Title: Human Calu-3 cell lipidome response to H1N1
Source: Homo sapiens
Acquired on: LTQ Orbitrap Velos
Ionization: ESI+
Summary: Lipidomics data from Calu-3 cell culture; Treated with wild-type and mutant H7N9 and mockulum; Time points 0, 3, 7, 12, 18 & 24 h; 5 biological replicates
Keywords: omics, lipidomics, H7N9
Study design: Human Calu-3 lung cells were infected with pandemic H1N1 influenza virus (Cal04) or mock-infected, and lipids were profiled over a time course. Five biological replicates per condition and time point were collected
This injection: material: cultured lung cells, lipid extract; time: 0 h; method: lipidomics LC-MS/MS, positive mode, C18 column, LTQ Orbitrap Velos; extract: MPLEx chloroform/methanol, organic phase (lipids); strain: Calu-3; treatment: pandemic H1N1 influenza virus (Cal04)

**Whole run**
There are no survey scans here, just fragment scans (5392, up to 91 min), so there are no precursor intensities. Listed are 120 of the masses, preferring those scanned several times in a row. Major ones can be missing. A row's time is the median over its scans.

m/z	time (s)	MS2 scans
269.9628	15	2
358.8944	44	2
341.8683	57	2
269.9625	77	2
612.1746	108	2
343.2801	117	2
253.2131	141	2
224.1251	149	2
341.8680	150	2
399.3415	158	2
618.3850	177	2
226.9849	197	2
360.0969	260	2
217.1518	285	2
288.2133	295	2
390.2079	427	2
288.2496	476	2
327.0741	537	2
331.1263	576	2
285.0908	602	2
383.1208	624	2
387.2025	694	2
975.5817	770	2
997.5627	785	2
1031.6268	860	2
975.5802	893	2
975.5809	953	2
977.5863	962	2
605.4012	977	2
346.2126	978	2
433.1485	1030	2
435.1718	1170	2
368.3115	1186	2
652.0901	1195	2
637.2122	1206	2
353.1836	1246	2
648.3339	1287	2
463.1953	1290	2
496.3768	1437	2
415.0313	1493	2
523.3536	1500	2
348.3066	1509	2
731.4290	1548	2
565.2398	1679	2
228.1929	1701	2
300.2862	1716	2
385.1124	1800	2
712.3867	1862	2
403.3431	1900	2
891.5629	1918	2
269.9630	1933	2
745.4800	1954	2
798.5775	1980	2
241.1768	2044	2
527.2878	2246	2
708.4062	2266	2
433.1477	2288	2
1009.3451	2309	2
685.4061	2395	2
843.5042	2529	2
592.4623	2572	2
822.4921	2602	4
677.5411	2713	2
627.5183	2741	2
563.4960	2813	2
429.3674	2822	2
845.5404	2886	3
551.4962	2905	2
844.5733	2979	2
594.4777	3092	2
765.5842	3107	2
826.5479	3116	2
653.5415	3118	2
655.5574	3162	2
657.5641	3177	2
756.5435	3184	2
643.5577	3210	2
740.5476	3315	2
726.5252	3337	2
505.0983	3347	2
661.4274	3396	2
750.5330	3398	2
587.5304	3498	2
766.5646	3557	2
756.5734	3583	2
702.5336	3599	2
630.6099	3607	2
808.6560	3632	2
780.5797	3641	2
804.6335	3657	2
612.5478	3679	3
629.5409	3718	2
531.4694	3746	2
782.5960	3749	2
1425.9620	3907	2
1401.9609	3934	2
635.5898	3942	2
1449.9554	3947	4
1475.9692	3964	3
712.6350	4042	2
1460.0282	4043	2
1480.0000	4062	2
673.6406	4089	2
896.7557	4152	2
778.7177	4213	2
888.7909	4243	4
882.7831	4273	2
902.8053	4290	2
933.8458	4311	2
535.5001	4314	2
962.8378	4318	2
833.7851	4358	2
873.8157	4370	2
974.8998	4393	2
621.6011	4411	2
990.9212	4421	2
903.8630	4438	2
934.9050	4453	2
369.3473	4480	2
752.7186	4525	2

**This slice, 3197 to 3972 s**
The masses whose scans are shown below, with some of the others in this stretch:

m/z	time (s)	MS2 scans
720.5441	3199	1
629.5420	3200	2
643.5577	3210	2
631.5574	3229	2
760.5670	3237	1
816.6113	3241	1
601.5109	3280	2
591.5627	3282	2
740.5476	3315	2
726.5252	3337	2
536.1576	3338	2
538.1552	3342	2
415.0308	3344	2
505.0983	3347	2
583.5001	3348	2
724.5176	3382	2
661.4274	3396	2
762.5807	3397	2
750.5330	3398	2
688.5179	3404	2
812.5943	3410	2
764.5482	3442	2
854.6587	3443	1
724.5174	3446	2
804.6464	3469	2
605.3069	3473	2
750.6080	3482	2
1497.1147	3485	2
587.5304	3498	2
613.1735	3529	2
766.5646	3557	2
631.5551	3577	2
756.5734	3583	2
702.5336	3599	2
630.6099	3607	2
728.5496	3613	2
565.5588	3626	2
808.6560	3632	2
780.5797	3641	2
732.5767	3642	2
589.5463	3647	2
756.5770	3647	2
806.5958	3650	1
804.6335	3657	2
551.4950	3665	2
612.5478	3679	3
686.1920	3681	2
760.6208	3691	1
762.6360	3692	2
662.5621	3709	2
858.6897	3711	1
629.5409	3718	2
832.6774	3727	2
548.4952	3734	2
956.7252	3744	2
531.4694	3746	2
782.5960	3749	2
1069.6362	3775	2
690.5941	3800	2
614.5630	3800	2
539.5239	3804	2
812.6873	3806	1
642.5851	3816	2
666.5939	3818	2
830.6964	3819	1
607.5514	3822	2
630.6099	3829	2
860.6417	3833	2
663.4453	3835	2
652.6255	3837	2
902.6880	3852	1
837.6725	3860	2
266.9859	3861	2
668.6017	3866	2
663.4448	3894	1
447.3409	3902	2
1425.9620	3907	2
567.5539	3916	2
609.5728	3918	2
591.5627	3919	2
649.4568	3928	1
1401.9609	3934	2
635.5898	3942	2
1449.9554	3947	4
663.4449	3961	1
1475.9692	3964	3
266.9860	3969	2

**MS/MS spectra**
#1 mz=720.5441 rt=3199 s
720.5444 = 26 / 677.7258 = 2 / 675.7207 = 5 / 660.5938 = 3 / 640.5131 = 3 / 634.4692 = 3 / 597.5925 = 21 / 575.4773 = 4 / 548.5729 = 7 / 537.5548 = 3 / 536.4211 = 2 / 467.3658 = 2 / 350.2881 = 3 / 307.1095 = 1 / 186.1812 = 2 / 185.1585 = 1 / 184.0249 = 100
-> Ion formula probably C42H74NO8+.
Peak formulas, by exact mass: 720.5444 = precursor; 184.0249 = C7H6NO5+

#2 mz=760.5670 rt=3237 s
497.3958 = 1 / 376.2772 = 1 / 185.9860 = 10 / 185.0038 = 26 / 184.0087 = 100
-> Ion formula probably C42H81NO8P+. What was isolated is the M+2 isotope of that ion.

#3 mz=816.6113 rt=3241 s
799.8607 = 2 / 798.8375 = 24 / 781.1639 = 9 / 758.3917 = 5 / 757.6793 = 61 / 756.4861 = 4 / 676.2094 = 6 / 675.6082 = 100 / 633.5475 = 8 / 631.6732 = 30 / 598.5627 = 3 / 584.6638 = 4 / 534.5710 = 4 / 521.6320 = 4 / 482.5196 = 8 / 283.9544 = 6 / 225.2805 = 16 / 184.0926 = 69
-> Ion formula probably C45H87NO9P+. This scan alone may not settle the call.

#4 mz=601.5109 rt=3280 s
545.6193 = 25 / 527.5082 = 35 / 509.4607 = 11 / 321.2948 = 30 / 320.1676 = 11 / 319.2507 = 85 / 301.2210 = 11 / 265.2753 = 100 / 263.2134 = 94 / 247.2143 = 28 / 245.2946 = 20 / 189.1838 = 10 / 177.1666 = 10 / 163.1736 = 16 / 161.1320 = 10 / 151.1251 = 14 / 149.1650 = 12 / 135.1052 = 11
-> Mass differences fit C2H2O3 to 527.5082. By mass alone: 161.1320 C12H17+. No formula scored well. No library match.

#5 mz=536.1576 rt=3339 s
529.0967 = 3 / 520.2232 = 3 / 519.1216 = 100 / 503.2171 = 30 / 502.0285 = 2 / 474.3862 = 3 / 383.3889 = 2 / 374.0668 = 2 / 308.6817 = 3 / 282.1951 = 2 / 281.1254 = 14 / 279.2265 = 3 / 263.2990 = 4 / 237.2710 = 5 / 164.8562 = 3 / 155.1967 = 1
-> Likely siloxane background ion. This scan alone may not settle the call. (p = 0.93)

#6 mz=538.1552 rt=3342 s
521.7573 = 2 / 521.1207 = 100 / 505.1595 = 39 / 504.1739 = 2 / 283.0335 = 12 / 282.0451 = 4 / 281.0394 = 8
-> Ion formula probably C24H28NO13+.

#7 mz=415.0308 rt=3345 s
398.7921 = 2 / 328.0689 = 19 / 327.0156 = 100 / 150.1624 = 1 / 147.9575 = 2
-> Likely inorganic or metal-containing ion. This scan alone may not settle the call. (p = 0.78)

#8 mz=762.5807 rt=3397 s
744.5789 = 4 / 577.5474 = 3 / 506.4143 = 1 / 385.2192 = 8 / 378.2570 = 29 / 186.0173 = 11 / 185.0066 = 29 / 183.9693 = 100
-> Ion formula probably C42H83NO8P+. What was isolated is the M+2 isotope of that ion.

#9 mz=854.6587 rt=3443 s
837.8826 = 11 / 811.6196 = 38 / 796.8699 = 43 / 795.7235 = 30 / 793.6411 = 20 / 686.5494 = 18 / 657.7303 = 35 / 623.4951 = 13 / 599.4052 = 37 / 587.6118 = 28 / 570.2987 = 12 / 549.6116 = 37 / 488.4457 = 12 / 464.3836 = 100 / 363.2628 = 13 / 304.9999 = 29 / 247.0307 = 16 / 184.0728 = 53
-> The ion is best explained as C49H93NO8P+.
Peak formulas, by exact mass: 811.6196 = C47H88O8P+ (loss of C2H5N); 686.5494 = C39H77NO6P+; 657.7303 = C47H93+; 599.4052 = C33H60O7P+; 587.6118 = C41H79O+; 488.4457 = C32H58NO2+; 464.3836 = C29H52O4+•; 184.0728 = C5H15NO4P+

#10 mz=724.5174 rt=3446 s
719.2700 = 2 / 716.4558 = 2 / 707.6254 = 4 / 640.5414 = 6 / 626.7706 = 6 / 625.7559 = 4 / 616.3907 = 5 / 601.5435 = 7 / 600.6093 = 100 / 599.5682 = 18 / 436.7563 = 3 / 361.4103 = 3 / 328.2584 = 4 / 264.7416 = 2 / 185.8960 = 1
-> Ion formula probably C41H73NO7P+. What was isolated is the M+2 isotope of that ion.

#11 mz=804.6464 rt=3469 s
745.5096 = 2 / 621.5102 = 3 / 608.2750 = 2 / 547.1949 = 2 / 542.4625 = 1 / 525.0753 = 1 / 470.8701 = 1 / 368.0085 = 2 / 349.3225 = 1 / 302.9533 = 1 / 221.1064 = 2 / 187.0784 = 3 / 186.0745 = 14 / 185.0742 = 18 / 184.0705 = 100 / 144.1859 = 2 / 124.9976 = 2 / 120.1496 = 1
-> The ion is C45H91NO8P+.

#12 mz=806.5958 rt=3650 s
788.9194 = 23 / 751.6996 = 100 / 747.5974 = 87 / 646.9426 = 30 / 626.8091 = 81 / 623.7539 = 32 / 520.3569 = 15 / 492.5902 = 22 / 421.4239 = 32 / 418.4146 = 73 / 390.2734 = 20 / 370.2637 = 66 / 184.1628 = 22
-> Ion formula probably C47H83NO7P+. What was isolated is the M+2 isotope of that ion.

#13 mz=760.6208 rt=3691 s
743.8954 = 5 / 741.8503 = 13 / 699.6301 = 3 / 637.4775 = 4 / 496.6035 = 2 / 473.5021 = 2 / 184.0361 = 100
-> Ion formula probably C43H87NO7P+. (p = 0.69).
Peak formulas, by exact mass: 184.0361 = C4H11NO5P+

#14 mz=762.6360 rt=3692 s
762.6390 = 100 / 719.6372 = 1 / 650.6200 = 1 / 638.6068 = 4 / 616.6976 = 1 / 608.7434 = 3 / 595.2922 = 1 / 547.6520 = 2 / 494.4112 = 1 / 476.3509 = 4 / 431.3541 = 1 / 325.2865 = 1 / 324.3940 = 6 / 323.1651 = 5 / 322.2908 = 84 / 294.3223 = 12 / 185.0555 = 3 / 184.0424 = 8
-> The ion is C43H89NO7P+. This scan alone may not settle the call.

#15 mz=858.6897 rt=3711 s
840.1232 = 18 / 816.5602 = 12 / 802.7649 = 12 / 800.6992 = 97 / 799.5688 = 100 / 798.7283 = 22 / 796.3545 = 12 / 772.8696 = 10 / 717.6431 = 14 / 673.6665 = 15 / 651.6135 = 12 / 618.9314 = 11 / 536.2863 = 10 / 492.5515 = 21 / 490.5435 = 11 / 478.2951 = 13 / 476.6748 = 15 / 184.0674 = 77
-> Ion formula probably C49H97NO8P+. This scan alone may not settle the call.

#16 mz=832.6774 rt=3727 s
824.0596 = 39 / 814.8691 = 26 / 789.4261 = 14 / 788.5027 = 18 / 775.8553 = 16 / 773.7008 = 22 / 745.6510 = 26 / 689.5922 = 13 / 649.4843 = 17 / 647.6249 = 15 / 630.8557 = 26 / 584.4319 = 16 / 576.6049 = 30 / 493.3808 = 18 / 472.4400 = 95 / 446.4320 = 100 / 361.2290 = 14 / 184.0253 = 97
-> Ion formula probably C47H95NO8P+. This scan alone may not settle the call.

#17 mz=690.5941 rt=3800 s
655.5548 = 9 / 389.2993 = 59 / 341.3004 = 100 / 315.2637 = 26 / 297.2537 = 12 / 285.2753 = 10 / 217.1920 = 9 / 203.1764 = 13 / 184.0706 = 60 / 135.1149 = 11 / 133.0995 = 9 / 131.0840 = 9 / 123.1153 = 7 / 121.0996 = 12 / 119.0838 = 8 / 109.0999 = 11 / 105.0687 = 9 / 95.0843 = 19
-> Likely inorganic or metal-containing ion. This scan alone may not settle the call. (p = 0.78)

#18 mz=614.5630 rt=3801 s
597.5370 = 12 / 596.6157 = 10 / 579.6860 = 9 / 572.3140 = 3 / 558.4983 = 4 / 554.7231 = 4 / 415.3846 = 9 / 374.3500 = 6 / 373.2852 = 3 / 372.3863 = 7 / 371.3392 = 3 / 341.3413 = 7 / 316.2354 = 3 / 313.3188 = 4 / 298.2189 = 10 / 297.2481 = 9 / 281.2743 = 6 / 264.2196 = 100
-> Mass differences fit NH3 to 597.5370. Tentative formulas, best first: C39H72N3O2+, score 0.48. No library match.

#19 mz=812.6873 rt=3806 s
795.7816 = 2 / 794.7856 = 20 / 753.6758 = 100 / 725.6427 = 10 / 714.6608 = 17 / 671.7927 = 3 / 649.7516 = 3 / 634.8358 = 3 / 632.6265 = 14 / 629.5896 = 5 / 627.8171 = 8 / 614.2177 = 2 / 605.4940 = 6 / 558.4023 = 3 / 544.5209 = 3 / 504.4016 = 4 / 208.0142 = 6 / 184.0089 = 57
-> Ion formula probably C48H95NO6P+. Another ion of the same compound would help confirm this. (p = 0.51)

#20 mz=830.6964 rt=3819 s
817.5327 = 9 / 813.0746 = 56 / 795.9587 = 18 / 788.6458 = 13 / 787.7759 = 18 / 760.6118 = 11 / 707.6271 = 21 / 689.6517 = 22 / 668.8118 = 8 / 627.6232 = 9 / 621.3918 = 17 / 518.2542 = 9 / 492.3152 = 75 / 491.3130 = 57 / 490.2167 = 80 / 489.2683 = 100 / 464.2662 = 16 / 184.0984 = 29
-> Ion formula probably C48H97NO7P+. This scan alone may not settle the call.

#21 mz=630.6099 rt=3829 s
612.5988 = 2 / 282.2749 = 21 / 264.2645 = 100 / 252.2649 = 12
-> Likely inorganic or metal-containing ion. This scan alone may not settle the call. (p = 0.78)

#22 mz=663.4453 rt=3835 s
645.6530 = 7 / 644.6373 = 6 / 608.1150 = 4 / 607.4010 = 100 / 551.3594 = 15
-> Tentative formulas, best first: C38H63O9+, score 0.24. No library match.

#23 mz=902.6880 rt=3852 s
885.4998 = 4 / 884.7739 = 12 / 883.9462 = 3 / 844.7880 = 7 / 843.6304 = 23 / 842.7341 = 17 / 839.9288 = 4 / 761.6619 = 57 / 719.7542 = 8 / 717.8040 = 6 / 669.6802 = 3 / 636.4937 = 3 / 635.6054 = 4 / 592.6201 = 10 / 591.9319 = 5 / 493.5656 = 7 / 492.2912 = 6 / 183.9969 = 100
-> Ion formula probably C50H97NO10P+. This scan alone may not settle the call.

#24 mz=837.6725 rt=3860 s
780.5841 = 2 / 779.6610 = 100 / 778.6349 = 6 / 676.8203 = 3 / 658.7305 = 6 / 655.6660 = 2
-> Ion formula probably C50H94O7P+. Another ion of the same compound would help confirm this.

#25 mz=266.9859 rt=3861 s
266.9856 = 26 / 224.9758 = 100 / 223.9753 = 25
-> Likely inorganic or metal-containing ion. (p = 0.80)

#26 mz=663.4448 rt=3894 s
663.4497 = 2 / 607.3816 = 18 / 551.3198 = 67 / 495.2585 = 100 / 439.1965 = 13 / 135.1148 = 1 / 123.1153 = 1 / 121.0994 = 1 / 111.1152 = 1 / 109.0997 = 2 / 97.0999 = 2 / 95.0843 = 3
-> Mass differences fit C4H8 to 607.3816. Tentative formulas, best first: C38H63O9+, score 0.25. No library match.

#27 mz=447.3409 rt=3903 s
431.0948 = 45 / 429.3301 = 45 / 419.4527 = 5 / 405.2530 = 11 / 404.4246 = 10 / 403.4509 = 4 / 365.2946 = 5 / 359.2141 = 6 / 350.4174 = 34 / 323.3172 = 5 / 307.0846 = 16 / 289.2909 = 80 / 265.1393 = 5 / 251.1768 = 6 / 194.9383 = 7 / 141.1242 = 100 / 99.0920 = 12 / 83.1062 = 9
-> Mass differences fit H2O to 429.3301. By mass alone: 99.0920 C5H11N2+. No formula scored well. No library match.

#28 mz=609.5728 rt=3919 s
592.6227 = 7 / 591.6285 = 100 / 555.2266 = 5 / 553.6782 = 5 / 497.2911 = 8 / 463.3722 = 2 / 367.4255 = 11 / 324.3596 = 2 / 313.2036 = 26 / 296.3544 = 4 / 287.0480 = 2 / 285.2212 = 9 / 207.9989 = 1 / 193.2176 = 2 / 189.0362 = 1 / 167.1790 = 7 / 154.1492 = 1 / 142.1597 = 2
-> Ion formula probably C39H75O4+. What was isolated is the M+2 isotope of that ion.

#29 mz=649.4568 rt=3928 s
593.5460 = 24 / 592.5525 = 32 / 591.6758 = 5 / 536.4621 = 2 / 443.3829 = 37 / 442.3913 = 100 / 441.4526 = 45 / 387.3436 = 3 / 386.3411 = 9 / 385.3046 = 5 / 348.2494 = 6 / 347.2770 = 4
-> Ion formula probably C42H64O3P+. What was isolated is the M+2 isotope of that ion.

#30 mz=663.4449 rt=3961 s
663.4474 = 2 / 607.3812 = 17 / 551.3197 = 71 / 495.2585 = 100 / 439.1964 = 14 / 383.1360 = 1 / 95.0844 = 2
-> Mass differences fit C4H8 to 607.3812. Tentative formulas, best first: C38H63O9+, score 0.27. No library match.

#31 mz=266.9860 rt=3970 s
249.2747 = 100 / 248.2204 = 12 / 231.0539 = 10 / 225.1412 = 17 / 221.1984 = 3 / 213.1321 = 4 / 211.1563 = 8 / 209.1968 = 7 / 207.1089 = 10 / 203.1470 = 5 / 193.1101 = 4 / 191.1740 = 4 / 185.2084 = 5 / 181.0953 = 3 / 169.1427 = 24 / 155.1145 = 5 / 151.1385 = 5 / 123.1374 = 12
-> Likely inorganic or metal-containing ion. This scan alone may not settle the call. (p = 0.78)

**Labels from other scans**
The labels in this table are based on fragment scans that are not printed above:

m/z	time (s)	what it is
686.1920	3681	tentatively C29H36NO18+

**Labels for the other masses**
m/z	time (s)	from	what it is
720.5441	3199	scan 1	tentatively C42H74NO8+
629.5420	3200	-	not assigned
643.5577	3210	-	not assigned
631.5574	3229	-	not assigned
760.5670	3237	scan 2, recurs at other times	perhaps an isotope peak of C42H81NO8P+ (perhaps background, or a peak's tail)
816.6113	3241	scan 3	tentatively C45H87NO9P+
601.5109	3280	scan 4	not assigned
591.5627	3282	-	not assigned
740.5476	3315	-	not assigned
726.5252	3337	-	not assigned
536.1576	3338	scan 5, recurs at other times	probably a siloxane background ion (perhaps background, or a peak's tail)
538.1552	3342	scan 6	tentatively C24H28NO13+
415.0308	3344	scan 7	probably an inorganic or metal-containing ion
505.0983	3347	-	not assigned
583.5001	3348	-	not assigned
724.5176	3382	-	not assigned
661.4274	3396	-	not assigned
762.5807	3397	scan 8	perhaps an isotope peak of C42H83NO8P+
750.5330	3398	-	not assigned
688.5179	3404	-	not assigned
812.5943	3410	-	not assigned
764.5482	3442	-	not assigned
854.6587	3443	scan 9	C49H93NO8P+
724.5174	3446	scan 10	perhaps an isotope peak of C41H73NO7P+
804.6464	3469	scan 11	probably C45H91NO8P+
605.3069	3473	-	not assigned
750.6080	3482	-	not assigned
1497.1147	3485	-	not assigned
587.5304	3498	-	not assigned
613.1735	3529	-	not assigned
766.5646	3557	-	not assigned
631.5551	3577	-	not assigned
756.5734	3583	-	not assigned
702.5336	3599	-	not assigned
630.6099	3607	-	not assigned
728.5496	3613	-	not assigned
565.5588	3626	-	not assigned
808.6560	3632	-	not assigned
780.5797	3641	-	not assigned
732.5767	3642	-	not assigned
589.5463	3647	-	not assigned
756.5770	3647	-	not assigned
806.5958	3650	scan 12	perhaps an isotope peak of C47H83NO7P+
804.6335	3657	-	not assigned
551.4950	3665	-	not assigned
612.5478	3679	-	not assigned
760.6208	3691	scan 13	tentatively C43H87NO7P+
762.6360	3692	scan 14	probably C43H89NO7P+
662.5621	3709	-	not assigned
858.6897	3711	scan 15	tentatively C49H97NO8P+
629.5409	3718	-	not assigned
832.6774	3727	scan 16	tentatively C47H95NO8P+
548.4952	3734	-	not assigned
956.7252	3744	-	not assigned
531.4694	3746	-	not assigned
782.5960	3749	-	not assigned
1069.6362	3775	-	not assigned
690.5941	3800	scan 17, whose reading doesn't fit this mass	not assigned
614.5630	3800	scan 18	not assigned
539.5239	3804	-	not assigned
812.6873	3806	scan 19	tentatively C48H95NO6P+
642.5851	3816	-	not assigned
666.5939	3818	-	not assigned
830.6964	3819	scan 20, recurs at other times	tentatively C48H97NO7P+ (perhaps background, or a peak's tail)
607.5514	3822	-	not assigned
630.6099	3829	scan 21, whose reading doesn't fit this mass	not assigned
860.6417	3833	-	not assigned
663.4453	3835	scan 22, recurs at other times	not assigned (perhaps background, or a peak's tail)
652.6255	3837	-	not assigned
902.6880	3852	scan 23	tentatively C50H97NO10P+
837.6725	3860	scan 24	tentatively C50H94O7P+
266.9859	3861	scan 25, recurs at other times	probably an inorganic or metal-containing ion (perhaps background, or a peak's tail)
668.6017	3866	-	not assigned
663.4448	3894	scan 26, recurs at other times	not assigned (perhaps background, or a peak's tail)
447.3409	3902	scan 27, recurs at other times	not assigned (perhaps background, or a peak's tail)
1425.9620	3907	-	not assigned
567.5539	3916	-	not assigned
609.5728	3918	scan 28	perhaps an isotope peak of C39H75O4+
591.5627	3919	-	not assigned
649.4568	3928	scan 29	perhaps an isotope peak of C42H64O3P+
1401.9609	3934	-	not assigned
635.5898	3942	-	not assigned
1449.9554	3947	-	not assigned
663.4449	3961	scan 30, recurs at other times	not assigned (perhaps background, or a peak's tail)
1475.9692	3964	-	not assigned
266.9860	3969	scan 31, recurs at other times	probably an inorganic or metal-containing ion (perhaps background, or a peak's tail)